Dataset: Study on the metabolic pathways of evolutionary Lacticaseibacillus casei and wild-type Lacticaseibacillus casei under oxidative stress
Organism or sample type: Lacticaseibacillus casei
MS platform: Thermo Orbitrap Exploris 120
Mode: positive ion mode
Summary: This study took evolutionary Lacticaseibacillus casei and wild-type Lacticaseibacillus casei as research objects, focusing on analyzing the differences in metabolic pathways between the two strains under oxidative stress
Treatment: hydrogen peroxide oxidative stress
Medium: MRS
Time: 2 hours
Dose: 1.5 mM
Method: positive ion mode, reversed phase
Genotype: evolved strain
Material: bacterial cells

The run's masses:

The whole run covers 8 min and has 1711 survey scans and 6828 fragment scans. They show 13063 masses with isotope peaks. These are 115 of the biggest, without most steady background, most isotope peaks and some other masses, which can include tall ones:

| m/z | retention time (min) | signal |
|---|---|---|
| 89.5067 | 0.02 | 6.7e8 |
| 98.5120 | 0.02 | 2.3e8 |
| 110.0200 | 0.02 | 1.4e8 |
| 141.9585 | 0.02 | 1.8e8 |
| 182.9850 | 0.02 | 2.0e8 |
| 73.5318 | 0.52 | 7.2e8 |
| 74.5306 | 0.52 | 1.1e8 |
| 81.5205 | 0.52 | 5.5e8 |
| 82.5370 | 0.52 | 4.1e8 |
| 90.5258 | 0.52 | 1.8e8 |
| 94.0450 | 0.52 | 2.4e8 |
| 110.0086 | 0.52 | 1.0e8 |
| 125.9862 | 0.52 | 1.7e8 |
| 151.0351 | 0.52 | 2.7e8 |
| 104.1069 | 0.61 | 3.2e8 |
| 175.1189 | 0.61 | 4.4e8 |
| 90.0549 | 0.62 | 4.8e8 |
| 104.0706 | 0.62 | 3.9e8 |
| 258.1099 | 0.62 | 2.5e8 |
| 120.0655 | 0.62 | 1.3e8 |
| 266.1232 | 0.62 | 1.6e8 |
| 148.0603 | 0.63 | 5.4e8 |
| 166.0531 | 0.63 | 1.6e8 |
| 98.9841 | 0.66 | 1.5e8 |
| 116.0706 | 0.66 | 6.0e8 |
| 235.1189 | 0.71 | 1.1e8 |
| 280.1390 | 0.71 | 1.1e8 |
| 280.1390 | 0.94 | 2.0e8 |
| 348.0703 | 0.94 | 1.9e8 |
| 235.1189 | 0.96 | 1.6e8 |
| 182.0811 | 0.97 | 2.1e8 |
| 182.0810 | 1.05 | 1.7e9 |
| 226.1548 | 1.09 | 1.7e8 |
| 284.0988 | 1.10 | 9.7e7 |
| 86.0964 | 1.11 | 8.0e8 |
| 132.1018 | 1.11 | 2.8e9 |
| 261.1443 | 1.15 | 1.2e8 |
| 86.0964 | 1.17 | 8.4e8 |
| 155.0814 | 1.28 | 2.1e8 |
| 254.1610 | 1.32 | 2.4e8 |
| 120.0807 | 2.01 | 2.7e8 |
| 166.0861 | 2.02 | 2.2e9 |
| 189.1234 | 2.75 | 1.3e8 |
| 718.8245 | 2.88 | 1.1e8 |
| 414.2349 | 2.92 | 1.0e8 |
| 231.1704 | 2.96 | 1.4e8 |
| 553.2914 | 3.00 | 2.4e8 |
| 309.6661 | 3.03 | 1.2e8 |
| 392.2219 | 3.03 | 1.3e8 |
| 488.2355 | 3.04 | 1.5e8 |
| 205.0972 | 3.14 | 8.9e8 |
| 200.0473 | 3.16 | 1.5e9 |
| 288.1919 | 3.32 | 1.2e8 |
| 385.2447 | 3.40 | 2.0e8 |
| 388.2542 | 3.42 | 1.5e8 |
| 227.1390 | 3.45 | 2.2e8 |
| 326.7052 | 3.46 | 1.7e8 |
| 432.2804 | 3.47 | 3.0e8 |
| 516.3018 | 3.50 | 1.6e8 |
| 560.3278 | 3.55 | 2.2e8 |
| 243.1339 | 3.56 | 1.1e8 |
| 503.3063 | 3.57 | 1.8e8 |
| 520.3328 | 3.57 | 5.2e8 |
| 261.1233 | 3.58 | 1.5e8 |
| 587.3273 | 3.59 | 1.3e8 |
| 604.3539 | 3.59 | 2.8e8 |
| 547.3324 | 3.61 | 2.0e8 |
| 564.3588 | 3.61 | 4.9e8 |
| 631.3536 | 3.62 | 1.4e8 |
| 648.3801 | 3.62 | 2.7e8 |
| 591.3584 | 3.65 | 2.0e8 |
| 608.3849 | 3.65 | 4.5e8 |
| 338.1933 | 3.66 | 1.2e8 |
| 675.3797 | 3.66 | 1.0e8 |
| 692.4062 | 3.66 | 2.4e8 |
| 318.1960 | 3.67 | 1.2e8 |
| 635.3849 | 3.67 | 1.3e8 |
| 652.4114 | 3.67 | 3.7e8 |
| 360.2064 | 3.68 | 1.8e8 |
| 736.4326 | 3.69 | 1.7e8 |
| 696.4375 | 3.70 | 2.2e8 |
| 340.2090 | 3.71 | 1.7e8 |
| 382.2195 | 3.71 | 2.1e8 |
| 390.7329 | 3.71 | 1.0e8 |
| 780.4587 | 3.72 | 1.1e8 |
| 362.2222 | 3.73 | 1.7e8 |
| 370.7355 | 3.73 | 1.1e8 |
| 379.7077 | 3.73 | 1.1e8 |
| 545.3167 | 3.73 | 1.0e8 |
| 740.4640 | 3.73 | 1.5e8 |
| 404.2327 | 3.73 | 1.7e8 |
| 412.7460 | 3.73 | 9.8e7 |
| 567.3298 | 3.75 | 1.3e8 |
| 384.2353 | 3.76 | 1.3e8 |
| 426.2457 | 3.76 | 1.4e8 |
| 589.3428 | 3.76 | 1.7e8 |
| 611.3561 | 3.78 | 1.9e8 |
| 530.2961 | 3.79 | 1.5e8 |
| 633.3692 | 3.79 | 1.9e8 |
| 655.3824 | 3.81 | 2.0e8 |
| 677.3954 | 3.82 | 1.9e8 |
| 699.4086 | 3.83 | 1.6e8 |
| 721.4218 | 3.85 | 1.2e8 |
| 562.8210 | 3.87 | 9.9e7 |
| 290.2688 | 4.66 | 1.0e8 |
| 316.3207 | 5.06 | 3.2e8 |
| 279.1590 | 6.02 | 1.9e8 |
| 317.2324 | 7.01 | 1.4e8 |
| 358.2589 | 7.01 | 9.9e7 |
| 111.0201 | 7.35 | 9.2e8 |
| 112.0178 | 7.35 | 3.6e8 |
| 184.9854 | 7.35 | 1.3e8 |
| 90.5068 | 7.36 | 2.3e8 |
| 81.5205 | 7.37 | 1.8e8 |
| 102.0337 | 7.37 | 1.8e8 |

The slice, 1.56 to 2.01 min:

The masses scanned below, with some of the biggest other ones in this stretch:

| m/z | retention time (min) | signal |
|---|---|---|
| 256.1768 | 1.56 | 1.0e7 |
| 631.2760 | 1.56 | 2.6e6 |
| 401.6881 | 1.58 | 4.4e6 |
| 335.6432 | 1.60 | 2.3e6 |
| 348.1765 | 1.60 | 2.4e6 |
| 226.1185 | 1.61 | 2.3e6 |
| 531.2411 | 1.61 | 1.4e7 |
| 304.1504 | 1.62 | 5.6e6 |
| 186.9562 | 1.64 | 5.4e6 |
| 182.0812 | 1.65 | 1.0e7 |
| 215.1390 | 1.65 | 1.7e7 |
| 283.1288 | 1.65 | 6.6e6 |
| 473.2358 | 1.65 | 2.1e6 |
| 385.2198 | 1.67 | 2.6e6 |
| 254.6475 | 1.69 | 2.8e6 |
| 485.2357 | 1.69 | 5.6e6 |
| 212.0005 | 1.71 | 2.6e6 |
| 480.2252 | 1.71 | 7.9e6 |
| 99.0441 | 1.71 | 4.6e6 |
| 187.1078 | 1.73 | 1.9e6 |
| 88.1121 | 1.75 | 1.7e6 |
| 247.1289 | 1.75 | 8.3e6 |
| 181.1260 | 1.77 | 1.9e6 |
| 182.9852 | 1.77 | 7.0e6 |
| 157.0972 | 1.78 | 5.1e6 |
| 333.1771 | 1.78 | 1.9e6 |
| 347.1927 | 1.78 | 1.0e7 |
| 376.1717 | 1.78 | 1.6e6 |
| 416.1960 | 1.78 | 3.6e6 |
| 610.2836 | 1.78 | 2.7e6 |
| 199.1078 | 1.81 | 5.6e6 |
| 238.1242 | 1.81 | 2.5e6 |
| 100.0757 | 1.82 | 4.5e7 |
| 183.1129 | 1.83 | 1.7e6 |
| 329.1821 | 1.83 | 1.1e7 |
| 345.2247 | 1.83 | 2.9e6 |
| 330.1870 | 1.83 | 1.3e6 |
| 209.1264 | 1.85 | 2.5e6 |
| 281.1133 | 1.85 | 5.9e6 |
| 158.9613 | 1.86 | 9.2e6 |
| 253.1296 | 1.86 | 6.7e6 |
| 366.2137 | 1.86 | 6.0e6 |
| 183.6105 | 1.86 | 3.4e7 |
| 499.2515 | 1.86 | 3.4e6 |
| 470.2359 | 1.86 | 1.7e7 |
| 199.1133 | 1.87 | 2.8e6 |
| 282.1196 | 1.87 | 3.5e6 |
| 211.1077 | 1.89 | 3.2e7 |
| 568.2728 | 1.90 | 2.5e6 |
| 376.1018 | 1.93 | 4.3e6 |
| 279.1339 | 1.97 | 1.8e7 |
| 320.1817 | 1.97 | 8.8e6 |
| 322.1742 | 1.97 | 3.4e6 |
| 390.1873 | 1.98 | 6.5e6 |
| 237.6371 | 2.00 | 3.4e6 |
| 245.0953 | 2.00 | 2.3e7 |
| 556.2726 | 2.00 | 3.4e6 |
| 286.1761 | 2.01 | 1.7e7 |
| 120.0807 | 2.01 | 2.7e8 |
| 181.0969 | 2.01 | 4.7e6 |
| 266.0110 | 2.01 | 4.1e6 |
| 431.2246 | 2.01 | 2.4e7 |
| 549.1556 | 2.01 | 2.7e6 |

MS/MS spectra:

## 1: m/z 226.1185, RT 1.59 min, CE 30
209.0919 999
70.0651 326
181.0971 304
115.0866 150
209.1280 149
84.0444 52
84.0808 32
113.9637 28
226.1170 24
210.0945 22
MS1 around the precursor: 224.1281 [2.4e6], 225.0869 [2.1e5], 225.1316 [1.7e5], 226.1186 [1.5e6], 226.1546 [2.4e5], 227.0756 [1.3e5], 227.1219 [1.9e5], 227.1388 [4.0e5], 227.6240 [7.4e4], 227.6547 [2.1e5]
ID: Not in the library, but it fragments like PyroGlu-Pro (O=C1CCC(C(=O)N2CCCC2C(=O)O)N1) offset by -0.9840 = +HN -O. That gives C10H15N3O3 ([M+H]+). Most simply O replaced by NH (such as acid to amide), position undetermined. The link is tentative.
Peaks:
  70.0651 C4H8N+ (C6H8N2O3 lost)
  84.0444 C4H6NO+ (C6H10N2O2 lost)
  115.0866 C5H11N2O+ (C5H5NO2 lost)
  181.0971 C9H13N2O2+ (CH3NO lost)
  209.0919 C10H13N2O3+ (NH3 lost)
  226.1170 precursor

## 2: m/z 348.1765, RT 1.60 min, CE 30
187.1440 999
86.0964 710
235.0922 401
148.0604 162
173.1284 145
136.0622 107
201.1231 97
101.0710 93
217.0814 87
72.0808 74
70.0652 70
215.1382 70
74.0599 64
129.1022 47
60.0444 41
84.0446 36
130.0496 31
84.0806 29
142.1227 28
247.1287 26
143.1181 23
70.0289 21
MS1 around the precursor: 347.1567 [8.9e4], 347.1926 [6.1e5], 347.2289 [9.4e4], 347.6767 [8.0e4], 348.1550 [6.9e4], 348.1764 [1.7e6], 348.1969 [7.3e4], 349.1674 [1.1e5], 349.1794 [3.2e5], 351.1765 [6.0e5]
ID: Ion C14H26N3O7+, likely [M+H]+ of C14H25N3O7; structure open. (p = 0.98). Likely class: Polypeptides.
Candidates for C14H25N3O7 [M+H]+, with the chance of each:
  Ile-Thr-Asp, CCC(C)C(N)C(=O)NC(C(=O)NC(CC(=O)O)C(=O)O)C(C)O, p=0.10
  Leu-Thr-Asp, CC(C)CC(N)C(=O)NC(C(=O)NC(CC(=O)O)C(=O)O)C(C)O, p=0.07
  other, p=0.83
Peaks:
  60.0444 C2H6NO+
  70.0652 C4H8N+
  72.0808 C4H10N+
  74.0599 C3H8NO+
  86.0964 C5H12N+
  101.0710 C4H9N2O+
  129.1022 C6H13N2O+
  136.0622 C7H8N2O+•
  148.0604 C5H10NO4+
  173.1284 C8H17N2O2+ (C6H9NO5 lost)
  187.1440 C9H19N2O2+ (C5H7NO5 lost)
  201.1231 C9H17N2O3+ (C5H9NO4 lost)
  215.1382 C10H19N2O3+ (C4H7NO4 lost)
  217.0814 C8H13N2O5+ (C6H13NO2 lost)
  235.0922 C8H15N2O6+ (C6H11NO lost)

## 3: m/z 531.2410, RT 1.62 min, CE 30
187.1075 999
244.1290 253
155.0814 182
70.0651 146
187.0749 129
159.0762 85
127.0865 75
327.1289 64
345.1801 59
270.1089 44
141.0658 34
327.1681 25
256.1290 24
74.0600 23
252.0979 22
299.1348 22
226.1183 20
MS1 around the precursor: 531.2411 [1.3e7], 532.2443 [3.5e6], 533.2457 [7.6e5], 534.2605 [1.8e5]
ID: Ion C21H35N6O10+, likely [M+H]+ of C21H34N6O10; structure open. (p = 0.98).
Peaks:
  70.0651 C4H8N+
  127.0865 C6H11N2O+
  155.0814 C7H11N2O2+
  159.0762 C6H11N2O3+
  187.0749 C12H11O2+
  187.1075 C8H15N2O3+
  244.1290 C10H18N3O4+
  270.1089 C11H16N3O5+
  345.1801 C19H25N2O4+ (C2H10N4O6 lost)

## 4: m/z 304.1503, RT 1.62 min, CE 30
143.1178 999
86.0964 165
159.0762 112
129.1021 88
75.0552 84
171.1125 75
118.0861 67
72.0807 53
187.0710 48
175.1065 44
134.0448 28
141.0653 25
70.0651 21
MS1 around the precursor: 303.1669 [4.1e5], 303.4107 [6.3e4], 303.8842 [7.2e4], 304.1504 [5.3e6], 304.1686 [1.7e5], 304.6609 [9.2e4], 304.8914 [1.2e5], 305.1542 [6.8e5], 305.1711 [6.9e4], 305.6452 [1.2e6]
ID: Ion C12H22N3O6+, likely [M+H]+ of C12H21N3O6; structure open. (p = 0.99).
Candidates for C12H21N3O6 [M+H]+, with the chance of each:
  Gly-Ile-Asp, CCC(C)C(NC(=O)CN)C(=O)NC(CC(=O)O)C(=O)O, p=0.09
  Gly-Leu-Asp, CC(C)CC(NC(=O)CN)C(=O)NC(CC(=O)O)C(=O)O, p=0.04
  other, p=0.87
Peaks:
  72.0807 C4H10N+
  75.0552 C2H7N2O+
  86.0964 C5H12N+
  118.0861 C5H12NO2+ (C7H10N2O4 lost)
  129.1021 C6H13N2O+ (C6H9NO5 lost)
  143.1178 C7H15N2O+ (C5H7NO5 lost)
  159.0762 C6H11N2O3+ (C6H11NO3 lost)
  171.1125 C8H15N2O2+ (C4H7NO4 lost)
  187.0710 C7H11N2O4+ (C5H11NO2 lost)

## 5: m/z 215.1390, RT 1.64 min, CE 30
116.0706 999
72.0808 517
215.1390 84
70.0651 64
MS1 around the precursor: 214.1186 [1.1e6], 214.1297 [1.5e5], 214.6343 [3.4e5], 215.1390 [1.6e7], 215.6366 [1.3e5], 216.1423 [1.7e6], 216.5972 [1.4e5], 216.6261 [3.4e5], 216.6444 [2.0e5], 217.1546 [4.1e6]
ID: [M+H]+ of C10H18N2O3; probably Valylproline, CC(C)C(N)C(=O)N1CCCC1C(=O)O or a near isomer. (p = 0.77).
Peaks:
  70.0651 C4H8N+ (C6H11NO3 lost)
  72.0808 C4H10N+ (C6H9NO3 lost)
  116.0706 C5H10NO2+ (C5H9NO lost)
  215.1390 precursor

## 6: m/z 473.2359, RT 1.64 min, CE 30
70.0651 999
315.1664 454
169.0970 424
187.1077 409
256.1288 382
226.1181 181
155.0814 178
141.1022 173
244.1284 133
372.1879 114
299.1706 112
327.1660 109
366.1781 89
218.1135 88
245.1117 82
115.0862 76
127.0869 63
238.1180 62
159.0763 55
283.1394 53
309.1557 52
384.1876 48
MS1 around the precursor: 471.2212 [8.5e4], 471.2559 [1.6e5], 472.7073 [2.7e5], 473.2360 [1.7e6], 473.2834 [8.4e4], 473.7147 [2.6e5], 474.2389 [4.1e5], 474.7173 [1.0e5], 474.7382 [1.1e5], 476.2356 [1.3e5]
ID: Ion C19H33N6O8+, likely [M+H]+ of C19H32N6O8; structure open. (p = 0.78). Likely class: Polypeptides.
Peaks:
  70.0651 C4H8N+
  115.0862 C5H11N2O+
  127.0869 C6H11N2O+
  141.1022 C7H13N2O+
  155.0814 C7H11N2O2+
  159.0763 C6H11N2O3+
  169.0970 C8H13N2O2+
  187.1077 C8H15N2O3+
  218.1135 C8H16N3O4+
  226.1181 C10H16N3O3+
  238.1180 C11H16N3O3+
  244.1284 C10H18N3O4+
  256.1288 C11H18N3O4+
  309.1557 C14H21N4O4+ (C5H12N2O4 lost)
  315.1664 C13H23N4O5+ (C6H10N2O3 lost)
  327.1660 C14H23N4O5+ (C5H10N2O3 lost)
  372.1879 C15H26N5O6+ (C4H7NO2 lost)
  384.1876 C16H26N5O6+ (C3H7NO2 lost)

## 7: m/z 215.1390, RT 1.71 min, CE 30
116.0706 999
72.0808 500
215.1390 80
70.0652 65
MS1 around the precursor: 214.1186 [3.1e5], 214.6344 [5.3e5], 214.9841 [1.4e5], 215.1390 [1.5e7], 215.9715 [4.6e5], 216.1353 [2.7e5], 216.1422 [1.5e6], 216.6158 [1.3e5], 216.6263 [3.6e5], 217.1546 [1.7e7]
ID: [M+H]+ of C10H18N2O3; probably Valylproline, CC(C)C(N)C(=O)N1CCCC1C(=O)O or a near isomer. (p = 0.77).
Peaks:
  70.0652 C4H8N+ (C6H11NO3 lost)
  72.0808 C4H10N+ (C6H9NO3 lost)
  116.0706 C5H10NO2+ (C5H9NO lost)
  215.1390 precursor

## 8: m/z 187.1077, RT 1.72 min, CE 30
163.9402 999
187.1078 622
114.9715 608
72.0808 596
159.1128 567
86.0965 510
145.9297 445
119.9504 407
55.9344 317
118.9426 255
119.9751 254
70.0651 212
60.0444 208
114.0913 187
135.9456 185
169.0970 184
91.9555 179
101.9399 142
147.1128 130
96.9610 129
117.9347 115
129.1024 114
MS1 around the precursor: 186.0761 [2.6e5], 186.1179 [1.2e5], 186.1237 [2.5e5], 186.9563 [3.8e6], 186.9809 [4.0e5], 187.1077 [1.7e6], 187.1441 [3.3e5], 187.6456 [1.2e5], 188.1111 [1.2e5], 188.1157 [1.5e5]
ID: Best ion formula, uncertain: C8H15N2O3+. May be an in-source fragment. Much of the strong signal is not assigned to this ion. The spectrum may be mixed.

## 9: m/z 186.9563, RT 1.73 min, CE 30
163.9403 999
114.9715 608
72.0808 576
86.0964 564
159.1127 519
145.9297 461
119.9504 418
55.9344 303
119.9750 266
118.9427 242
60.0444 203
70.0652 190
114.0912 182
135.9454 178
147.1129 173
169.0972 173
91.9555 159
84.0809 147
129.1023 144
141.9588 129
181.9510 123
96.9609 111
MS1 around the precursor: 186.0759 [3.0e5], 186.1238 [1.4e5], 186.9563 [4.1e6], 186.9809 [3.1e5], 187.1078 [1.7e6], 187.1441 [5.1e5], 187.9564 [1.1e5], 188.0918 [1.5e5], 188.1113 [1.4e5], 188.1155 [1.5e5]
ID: Reads as inorganic or metal-containing ion. (p = 0.80)

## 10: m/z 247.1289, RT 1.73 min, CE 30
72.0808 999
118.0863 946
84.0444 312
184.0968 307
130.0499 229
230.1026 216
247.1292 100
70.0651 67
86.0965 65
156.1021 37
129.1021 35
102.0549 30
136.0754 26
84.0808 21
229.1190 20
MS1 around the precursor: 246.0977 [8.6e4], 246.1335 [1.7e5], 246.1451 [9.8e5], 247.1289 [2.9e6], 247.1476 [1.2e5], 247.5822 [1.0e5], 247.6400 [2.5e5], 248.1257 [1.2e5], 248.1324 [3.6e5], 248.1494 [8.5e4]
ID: Likely gamma-glutamylvaline, CC(C)C(NC(=O)CCC(N)C(=O)O)C(=O)O (C10H18N2O5, [M+H]+). (p = 0.70).
Candidates for C10H18N2O5 [M+H]+, with the chance of each:
  gamma-glutamylvaline, CC(C)C(NC(=O)CCC(N)C(=O)O)C(=O)O, p=0.70
  2-amino-5-[[(1S)-1-carboxybutyl]amino]-5-oxopentanoic acid, CCCC(NC(=O)CCC(N)C(=O)O)C(=O)O, p=0.04
  other, p=0.26
Peaks:
  70.0651 C4H8N+ (C6H11NO5 lost)
  72.0808 C4H10N+ valine immonium
  84.0444 C4H6NO+ (C6H13NO4 lost)
  86.0965 C5H12N+ (C5H7NO5 lost)
  118.0863 C5H12NO2+ (C5H7NO3 lost)
  130.0499 C5H8NO3+ (C5H11NO2 lost)
  184.0968 C9H14NO3+ (CH5NO2 lost)
  230.1026 C10H16NO5+ (NH3 lost)
  247.1292 precursor

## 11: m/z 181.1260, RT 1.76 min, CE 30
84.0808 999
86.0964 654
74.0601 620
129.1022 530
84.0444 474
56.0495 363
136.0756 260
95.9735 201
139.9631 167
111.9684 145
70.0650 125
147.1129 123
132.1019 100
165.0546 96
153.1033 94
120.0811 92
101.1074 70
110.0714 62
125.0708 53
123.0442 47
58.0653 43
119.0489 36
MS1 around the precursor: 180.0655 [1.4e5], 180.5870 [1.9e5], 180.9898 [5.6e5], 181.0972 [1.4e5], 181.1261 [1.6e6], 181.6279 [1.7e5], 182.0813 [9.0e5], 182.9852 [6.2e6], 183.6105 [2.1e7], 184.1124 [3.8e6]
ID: Formula: undetermined. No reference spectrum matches.

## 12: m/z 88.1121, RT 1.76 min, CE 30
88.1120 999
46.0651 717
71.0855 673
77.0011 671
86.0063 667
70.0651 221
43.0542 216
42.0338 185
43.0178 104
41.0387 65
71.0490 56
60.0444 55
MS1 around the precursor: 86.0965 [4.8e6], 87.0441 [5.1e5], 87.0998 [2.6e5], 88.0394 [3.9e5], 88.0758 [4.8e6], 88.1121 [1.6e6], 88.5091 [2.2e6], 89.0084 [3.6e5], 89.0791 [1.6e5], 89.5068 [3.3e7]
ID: Ion C5H14N+, likely [M+H]+ of C5H13N; structure open. The spectrum may be mixed.

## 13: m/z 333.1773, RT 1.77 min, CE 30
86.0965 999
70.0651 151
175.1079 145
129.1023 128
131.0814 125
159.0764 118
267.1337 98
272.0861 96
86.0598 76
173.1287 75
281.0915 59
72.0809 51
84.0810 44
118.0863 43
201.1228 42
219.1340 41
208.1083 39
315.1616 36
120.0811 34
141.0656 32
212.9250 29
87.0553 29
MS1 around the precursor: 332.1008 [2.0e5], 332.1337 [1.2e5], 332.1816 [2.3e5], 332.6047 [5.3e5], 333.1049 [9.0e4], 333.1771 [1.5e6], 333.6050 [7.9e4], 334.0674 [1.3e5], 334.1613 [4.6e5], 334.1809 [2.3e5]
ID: Ion C13H25N4O6+, likely [M+H]+ of C13H24N4O6; structure open. (p = 0.90).
Peaks:
  70.0651 C4H8N+
  72.0809 C4H10N+
  84.0810 C5H10N+
  86.0598 C4H8NO+
  86.0965 C5H12N+
  118.0863 C5H12NO2+
  129.1023 C6H13N2O+
  131.0814 C5H11N2O2+
  159.0764 C6H11N2O3+ (C7H14N2O3 lost)
  173.1287 C8H17N2O2+ (C5H8N2O4 lost)
  175.1079 C7H15N2O3+ (C6H10N2O3 lost)
  201.1228 C9H17N2O3+ (C4H8N2O3 lost)
  219.1340 C9H19N2O4+ (C4H6N2O2 lost)

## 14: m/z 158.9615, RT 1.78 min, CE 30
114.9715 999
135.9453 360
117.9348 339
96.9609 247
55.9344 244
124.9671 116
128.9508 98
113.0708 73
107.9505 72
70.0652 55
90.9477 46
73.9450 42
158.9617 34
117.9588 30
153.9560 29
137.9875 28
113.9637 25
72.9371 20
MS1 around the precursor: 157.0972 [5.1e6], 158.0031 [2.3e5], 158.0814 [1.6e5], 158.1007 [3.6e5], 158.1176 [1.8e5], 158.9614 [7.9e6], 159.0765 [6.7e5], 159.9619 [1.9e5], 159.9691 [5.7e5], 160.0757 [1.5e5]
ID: Reads as salt cluster ion. (p = 0.80)

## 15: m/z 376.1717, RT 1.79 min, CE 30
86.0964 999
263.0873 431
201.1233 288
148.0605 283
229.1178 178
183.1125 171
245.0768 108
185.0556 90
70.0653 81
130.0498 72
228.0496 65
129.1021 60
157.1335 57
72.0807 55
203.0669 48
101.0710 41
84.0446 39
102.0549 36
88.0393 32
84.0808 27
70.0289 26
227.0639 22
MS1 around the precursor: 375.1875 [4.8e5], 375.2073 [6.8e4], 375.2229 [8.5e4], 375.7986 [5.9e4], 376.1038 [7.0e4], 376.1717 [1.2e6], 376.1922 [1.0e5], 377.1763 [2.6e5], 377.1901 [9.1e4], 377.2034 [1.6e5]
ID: [M+H]+ of C15H25N3O8; a weak lead is Ile-Asp-Glu, CCC(C)C(N)C(=O)NC(CC(=O)O)C(=O)NC(CCC(=O)O)C(=O)O or something close to it. (p = 0.52).
Candidates for C15H25N3O8 [M+H]+, with the chance of each:
  Ile-Asp-Glu, CCC(C)C(N)C(=O)NC(CC(=O)O)C(=O)NC(CCC(=O)O)C(=O)O, p=0.38
  Leu-Asp-Glu, CC(C)CC(N)C(=O)NC(CC(=O)O)C(=O)NC(CCC(=O)O)C(=O)O, p=0.05
  other, p=0.57
Peaks:
  70.0653 C4H8N+
  72.0807 C4H10N+
  86.0964 C5H12N+
  101.0710 C4H9N2O+
  129.1021 C6H13N2O+
  130.0498 C5H8NO3+
  148.0605 C5H10NO4+
  157.1335 C8H17N2O+
  183.1125 C9H15N2O2+ (C6H11NO6 lost)
  185.0556 C7H9N2O4+ (C8H17NO4 lost)
  201.1233 C9H17N2O3+ (C6H9NO5 lost)
  203.0669 C7H11N2O5+ (C8H15NO3 lost)
  228.0496 C9H10NO6+ (C6H16N2O2 lost)
  229.1178 C10H17N2O4+ (C5H9NO4 lost)
  245.0768 C9H13N2O6+ (C6H13NO2 lost)
  263.0873 C9H15N2O7+ (C6H11NO lost)

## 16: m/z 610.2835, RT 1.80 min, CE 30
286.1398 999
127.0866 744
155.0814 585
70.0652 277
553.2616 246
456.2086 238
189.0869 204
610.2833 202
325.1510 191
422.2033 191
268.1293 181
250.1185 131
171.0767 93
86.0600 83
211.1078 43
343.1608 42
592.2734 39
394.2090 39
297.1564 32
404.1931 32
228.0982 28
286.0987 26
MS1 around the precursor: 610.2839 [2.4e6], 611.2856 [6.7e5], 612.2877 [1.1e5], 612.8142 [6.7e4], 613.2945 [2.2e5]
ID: [M+H]+ of C26H39N7O10; a weak lead is NCC(=O)N1CCCC1C(=O)N1CC(O)CC1C(=O)NCC(=O)N1CCCC1C(=O)N1CC(O)CC1C(=O)NCC(=O)O or something close to it. (p = 0.62).
Peaks:
  70.0652 C4H8N+
  86.0600 C4H8NO+
  127.0866 C6H11N2O+
  155.0814 C7H11N2O2+
  171.0767 C7H11N2O3+
  189.0869 C7H13N2O4+
  211.1078 C10H15N2O3+
  250.1185 C12H16N3O3+
  268.1293 C12H18N3O4+
  286.1398 C12H20N3O5+
  325.1510 C14H21N4O5+
  343.1608 C14H23N4O6+
  422.2033 C19H28N5O6+ (C7H12N2O4 lost)
  456.2086 C19H30N5O8+ (C7H10N2O2 lost)
  553.2616 C24H37N6O9+ (C2H3NO lost)
  610.2833 precursor

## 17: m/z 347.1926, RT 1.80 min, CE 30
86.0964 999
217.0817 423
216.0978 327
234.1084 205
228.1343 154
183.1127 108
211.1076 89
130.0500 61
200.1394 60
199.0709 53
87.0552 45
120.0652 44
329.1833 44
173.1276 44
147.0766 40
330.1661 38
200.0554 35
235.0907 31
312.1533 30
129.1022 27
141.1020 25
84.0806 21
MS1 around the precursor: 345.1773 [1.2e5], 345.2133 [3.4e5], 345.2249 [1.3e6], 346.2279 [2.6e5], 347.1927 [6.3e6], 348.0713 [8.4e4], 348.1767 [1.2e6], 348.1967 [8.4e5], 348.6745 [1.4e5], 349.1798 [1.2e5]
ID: [M+H]+ of C14H26N4O6; a weak lead is Ile-Asn-Thr, CCC(C)C(N)C(=O)NC(CC(N)=O)C(=O)NC(C(=O)O)C(C)O or something close to it. (p = 0.52).
Candidates for C14H26N4O6 [M+H]+, with the chance of each:
  Ile-Asn-Thr, CCC(C)C(N)C(=O)NC(CC(N)=O)C(=O)NC(C(=O)O)C(C)O, p=0.42
  Leu-Asn-Thr, CC(C)CC(N)C(=O)NC(CC(N)=O)C(=O)NC(C(=O)O)C(C)O, p=0.07
  other, p=0.51
Peaks:
  86.0964 C5H12N+
  87.0552 C3H7N2O+
  120.0652 C4H10NO3+
  130.0500 C5H8NO3+
  147.0766 C5H11N2O3+
  173.1276 C8H17N2O2+ (C6H10N2O4 lost)
  183.1127 C9H15N2O2+ (C5H12N2O4 lost)
  199.0709 C8H11N2O4+ (C6H16N2O2 lost)
  200.1394 C9H18N3O2+ (C5H9NO4 lost)
  211.1076 C10H15N2O3+ (C4H12N2O3 lost)
  216.0978 C8H14N3O4+ (C6H13NO2 lost)
  217.0817 C8H13N2O5+ (C6H14N2O lost)
  228.1343 C10H18N3O3+ (C4H9NO3 lost)
  234.1084 C8H16N3O5+ (C6H11NO lost)

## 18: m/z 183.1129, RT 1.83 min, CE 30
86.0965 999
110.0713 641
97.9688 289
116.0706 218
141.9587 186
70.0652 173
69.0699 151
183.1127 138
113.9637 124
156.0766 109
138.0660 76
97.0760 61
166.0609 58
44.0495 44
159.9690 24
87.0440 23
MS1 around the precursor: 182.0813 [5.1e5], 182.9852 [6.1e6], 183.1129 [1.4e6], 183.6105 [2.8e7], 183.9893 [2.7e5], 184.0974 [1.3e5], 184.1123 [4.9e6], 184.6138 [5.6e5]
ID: Best ion formula, uncertain: C9H15N2O2+. Another ion of the same compound would help confirm this. (p = 0.88) The spectrum may be mixed.
Peaks:
  44.0495 C2H6N+ (C7H9NO2 lost)
  69.0699 C5H9+ (C4H6N2O2 lost)
  70.0652 C4H8N+ (C5H7NO2 lost)
  86.0965 C5H12N+ (C4H3NO2 lost)
  97.0760 C5H9N2+ (C4H6O2 lost)
  116.0706 C5H10NO2+ (C4H5N lost)
  183.1127 precursor

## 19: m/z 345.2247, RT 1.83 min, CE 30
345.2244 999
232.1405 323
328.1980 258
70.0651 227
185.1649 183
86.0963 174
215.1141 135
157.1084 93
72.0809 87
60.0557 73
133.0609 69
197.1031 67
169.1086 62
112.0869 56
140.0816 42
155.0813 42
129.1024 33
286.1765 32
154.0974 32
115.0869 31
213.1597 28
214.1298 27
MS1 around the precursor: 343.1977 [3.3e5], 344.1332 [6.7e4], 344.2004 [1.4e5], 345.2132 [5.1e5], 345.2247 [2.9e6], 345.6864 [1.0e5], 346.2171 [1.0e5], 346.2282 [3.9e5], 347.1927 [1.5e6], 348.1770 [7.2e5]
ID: [M+H]+ of C14H28N6O4; a weak lead is Arg-Gly-Ile, CCC(C)C(NC(=O)CNC(=O)C(N)CCCN=C(N)N)C(=O)O or something close to it. (p = 0.51).
Candidates for C14H28N6O4 [M+H]+, with the chance of each:
  Arg-Gly-Ile, CCC(C)C(NC(=O)CNC(=O)C(N)CCCN=C(N)N)C(=O)O, p=0.08
  Arg-Gly-Leu, CC(C)CC(NC(=O)CNC(=O)C(N)CCCN=C(N)N)C(=O)O, p=0.03
  other, p=0.89
Peaks:
  70.0651 C4H8N+
  72.0809 C4H10N+
  86.0963 C5H12N+
  112.0869 C5H10N3+
  115.0869 C5H11N2O+
  129.1024 C6H13N2O+
  133.0609 C4H9N2O3+
  140.0816 C6H10N3O+
  154.0974 C7H12N3O+ (C7H17N3O3 lost)
  155.0813 C7H11N2O2+ (C7H18N4O2 lost)
  157.1084 C6H13N4O+ (C8H16N2O3 lost)
  169.1086 C7H13N4O+ (C7H16N2O3 lost)
  185.1649 C10H21N2O+ (C4H8N4O3 lost)
  197.1031 C8H13N4O2+ (C6H16N2O2 lost)
  213.1597 C11H21N2O2+ (C3H8N4O2 lost)
  214.1298 C8H16N5O2+ (C6H13NO2 lost)
  215.1141 C8H15N4O3+ (C6H14N2O lost)
  232.1405 C8H18N5O3+ (C6H11NO lost)
  286.1765 C13H24N3O4+ (CH5N3 lost)
  328.1980 C14H26N5O4+ (NH3 lost)
  345.2244 precursor

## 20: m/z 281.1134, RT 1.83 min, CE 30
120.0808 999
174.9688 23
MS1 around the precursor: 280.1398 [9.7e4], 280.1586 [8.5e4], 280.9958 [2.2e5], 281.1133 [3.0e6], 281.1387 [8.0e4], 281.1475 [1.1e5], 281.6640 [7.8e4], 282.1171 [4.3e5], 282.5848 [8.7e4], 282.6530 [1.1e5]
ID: [M+H]+ of C13H16N2O5; a weak lead is H-phe-asp-oh, NC(Cc1ccccc1)C(=O)NC(CC(=O)O)C(=O)O or something close to it. (p = 0.69).
Peaks:
  120.0808 C8H10N+ (C5H7NO5 lost)

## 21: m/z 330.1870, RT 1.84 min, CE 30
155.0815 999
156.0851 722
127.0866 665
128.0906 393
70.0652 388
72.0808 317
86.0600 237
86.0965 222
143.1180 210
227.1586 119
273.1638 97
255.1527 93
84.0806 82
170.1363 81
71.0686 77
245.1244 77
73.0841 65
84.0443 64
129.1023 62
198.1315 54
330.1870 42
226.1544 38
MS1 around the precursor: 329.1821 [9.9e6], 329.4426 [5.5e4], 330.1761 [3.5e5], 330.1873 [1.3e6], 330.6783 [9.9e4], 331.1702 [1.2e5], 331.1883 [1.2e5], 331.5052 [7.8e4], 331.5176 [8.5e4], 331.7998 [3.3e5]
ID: Small ions: 129.1023 C6H13N2O+, 127.0866 C6H11N2O+, 86.0965 C5H12N+, 86.0600 C4H8NO+, 84.0806 C5H10N+, 84.0443 C4H6NO+, 72.0808 C4H10N+, 70.0652 C4H8N+. Formula: undetermined. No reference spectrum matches.

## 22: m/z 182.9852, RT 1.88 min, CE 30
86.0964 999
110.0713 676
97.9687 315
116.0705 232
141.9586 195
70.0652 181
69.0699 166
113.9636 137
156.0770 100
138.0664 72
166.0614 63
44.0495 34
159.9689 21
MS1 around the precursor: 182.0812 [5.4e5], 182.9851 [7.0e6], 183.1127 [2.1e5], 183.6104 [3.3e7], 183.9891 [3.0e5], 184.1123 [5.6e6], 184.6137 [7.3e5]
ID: Reads as inorganic or metal-containing ion. This scan alone may not settle the call. (p = 0.78) The spectrum may be mixed.

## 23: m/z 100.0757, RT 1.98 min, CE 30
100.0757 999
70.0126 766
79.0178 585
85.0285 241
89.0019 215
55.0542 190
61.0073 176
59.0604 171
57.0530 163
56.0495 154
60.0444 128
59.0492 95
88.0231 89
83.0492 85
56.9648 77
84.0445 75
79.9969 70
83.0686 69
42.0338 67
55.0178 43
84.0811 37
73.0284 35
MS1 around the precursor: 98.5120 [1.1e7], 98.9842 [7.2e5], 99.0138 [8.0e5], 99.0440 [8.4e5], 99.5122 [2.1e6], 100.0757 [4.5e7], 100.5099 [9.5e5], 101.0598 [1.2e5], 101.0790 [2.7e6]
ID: Composition C5H10NO+; not identified further. May be an in-source fragment. Much of the strong signal is not assigned to this ion.

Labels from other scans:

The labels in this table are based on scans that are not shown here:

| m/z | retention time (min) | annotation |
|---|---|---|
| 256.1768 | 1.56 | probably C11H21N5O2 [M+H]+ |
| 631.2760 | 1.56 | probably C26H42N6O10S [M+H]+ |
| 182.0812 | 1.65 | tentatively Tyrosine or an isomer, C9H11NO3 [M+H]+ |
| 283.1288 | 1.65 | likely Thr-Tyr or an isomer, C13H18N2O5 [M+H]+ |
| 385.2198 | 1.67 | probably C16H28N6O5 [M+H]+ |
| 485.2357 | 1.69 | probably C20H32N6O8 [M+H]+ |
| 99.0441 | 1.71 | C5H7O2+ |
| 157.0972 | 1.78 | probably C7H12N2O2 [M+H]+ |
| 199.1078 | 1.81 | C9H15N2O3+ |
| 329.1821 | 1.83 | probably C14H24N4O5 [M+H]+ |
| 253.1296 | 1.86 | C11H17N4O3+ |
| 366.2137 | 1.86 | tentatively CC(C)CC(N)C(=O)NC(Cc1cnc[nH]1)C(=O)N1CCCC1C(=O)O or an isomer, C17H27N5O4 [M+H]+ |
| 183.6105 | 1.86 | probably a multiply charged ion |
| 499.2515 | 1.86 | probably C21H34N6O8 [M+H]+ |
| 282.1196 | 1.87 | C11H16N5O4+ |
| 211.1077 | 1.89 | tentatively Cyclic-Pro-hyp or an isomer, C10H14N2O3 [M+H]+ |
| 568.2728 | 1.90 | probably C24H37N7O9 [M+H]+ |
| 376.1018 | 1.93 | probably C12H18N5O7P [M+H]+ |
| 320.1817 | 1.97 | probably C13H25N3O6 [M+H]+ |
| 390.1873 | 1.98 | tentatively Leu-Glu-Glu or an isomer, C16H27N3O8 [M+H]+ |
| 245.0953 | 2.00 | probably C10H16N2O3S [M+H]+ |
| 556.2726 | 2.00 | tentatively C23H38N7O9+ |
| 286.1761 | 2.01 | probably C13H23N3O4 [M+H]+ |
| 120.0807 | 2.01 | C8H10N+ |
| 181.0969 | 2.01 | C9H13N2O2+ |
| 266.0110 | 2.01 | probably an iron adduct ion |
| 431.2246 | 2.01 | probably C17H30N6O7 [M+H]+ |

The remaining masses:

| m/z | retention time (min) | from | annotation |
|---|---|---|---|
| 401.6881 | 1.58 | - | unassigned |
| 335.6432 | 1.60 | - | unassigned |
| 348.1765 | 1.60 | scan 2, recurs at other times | probably C14H25N3O7 [M+H]+ (perhaps background, or a peak's tail) |
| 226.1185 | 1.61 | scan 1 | probably C10H15N3O3 [M+H]+ |
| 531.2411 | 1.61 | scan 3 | probably C21H34N6O10 [M+H]+ |
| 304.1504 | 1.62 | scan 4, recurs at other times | probably C12H21N3O6 [M+H]+ (perhaps background, or a peak's tail) |
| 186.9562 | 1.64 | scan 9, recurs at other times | probably an inorganic or metal-containing ion (perhaps background, or a peak's tail) |
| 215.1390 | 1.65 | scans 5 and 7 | likely Valylproline or an isomer, C10H18N2O3 [M+H]+ |
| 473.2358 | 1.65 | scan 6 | probably C19H32N6O8 [M+H]+ |
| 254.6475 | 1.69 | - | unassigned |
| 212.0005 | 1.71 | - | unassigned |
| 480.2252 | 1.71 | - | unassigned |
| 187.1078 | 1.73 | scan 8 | tentatively C8H15N2O3+ (the spectrum may be mixed) |
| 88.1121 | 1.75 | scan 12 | probably C5H13N [M+H]+ (the spectrum may be mixed) |
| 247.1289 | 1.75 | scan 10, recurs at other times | likely gamma-glutamylvaline, C10H18N2O5 [M+H]+ (perhaps background, or a peak's tail) |
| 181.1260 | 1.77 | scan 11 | unassigned |
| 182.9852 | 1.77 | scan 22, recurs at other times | probably an inorganic or metal-containing ion (perhaps background, or a peak's tail) |
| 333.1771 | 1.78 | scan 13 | probably C13H24N4O6 [M+H]+ |
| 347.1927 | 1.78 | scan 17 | tentatively Ile-Asn-Thr or an isomer, C14H26N4O6 [M+H]+ |
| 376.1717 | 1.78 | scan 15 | tentatively Ile-Asp-Glu or an isomer, C15H25N3O8 [M+H]+ |
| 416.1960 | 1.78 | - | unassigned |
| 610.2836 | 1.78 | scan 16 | tentatively NCC(=O)N1CCCC1C(=O)N1CC(O)CC1C(=O)NCC(=O)N1CCCC1C(=O)N1CC(O)CC1C(=O)NCC(=O)O or an isomer, C26H39N7O10 [M+H]+ |
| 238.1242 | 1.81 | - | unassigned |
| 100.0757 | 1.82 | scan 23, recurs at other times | probably C5H10NO+ (the spectrum may be mixed) (perhaps background, or a peak's tail) |
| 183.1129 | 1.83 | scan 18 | tentatively C9H15N2O2+ (the spectrum may be mixed) |
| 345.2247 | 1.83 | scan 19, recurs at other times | tentatively Arg-Gly-Ile or an isomer, C14H28N6O4 [M+H]+ (perhaps background, or a peak's tail) |
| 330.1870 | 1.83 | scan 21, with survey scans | probably an isotope peak of 329.1821 |
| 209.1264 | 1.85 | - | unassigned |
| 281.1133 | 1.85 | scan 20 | tentatively H-phe-asp-oh or an isomer, C13H16N2O5 [M+H]+ |
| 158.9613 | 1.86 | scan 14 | probably a salt cluster ion |
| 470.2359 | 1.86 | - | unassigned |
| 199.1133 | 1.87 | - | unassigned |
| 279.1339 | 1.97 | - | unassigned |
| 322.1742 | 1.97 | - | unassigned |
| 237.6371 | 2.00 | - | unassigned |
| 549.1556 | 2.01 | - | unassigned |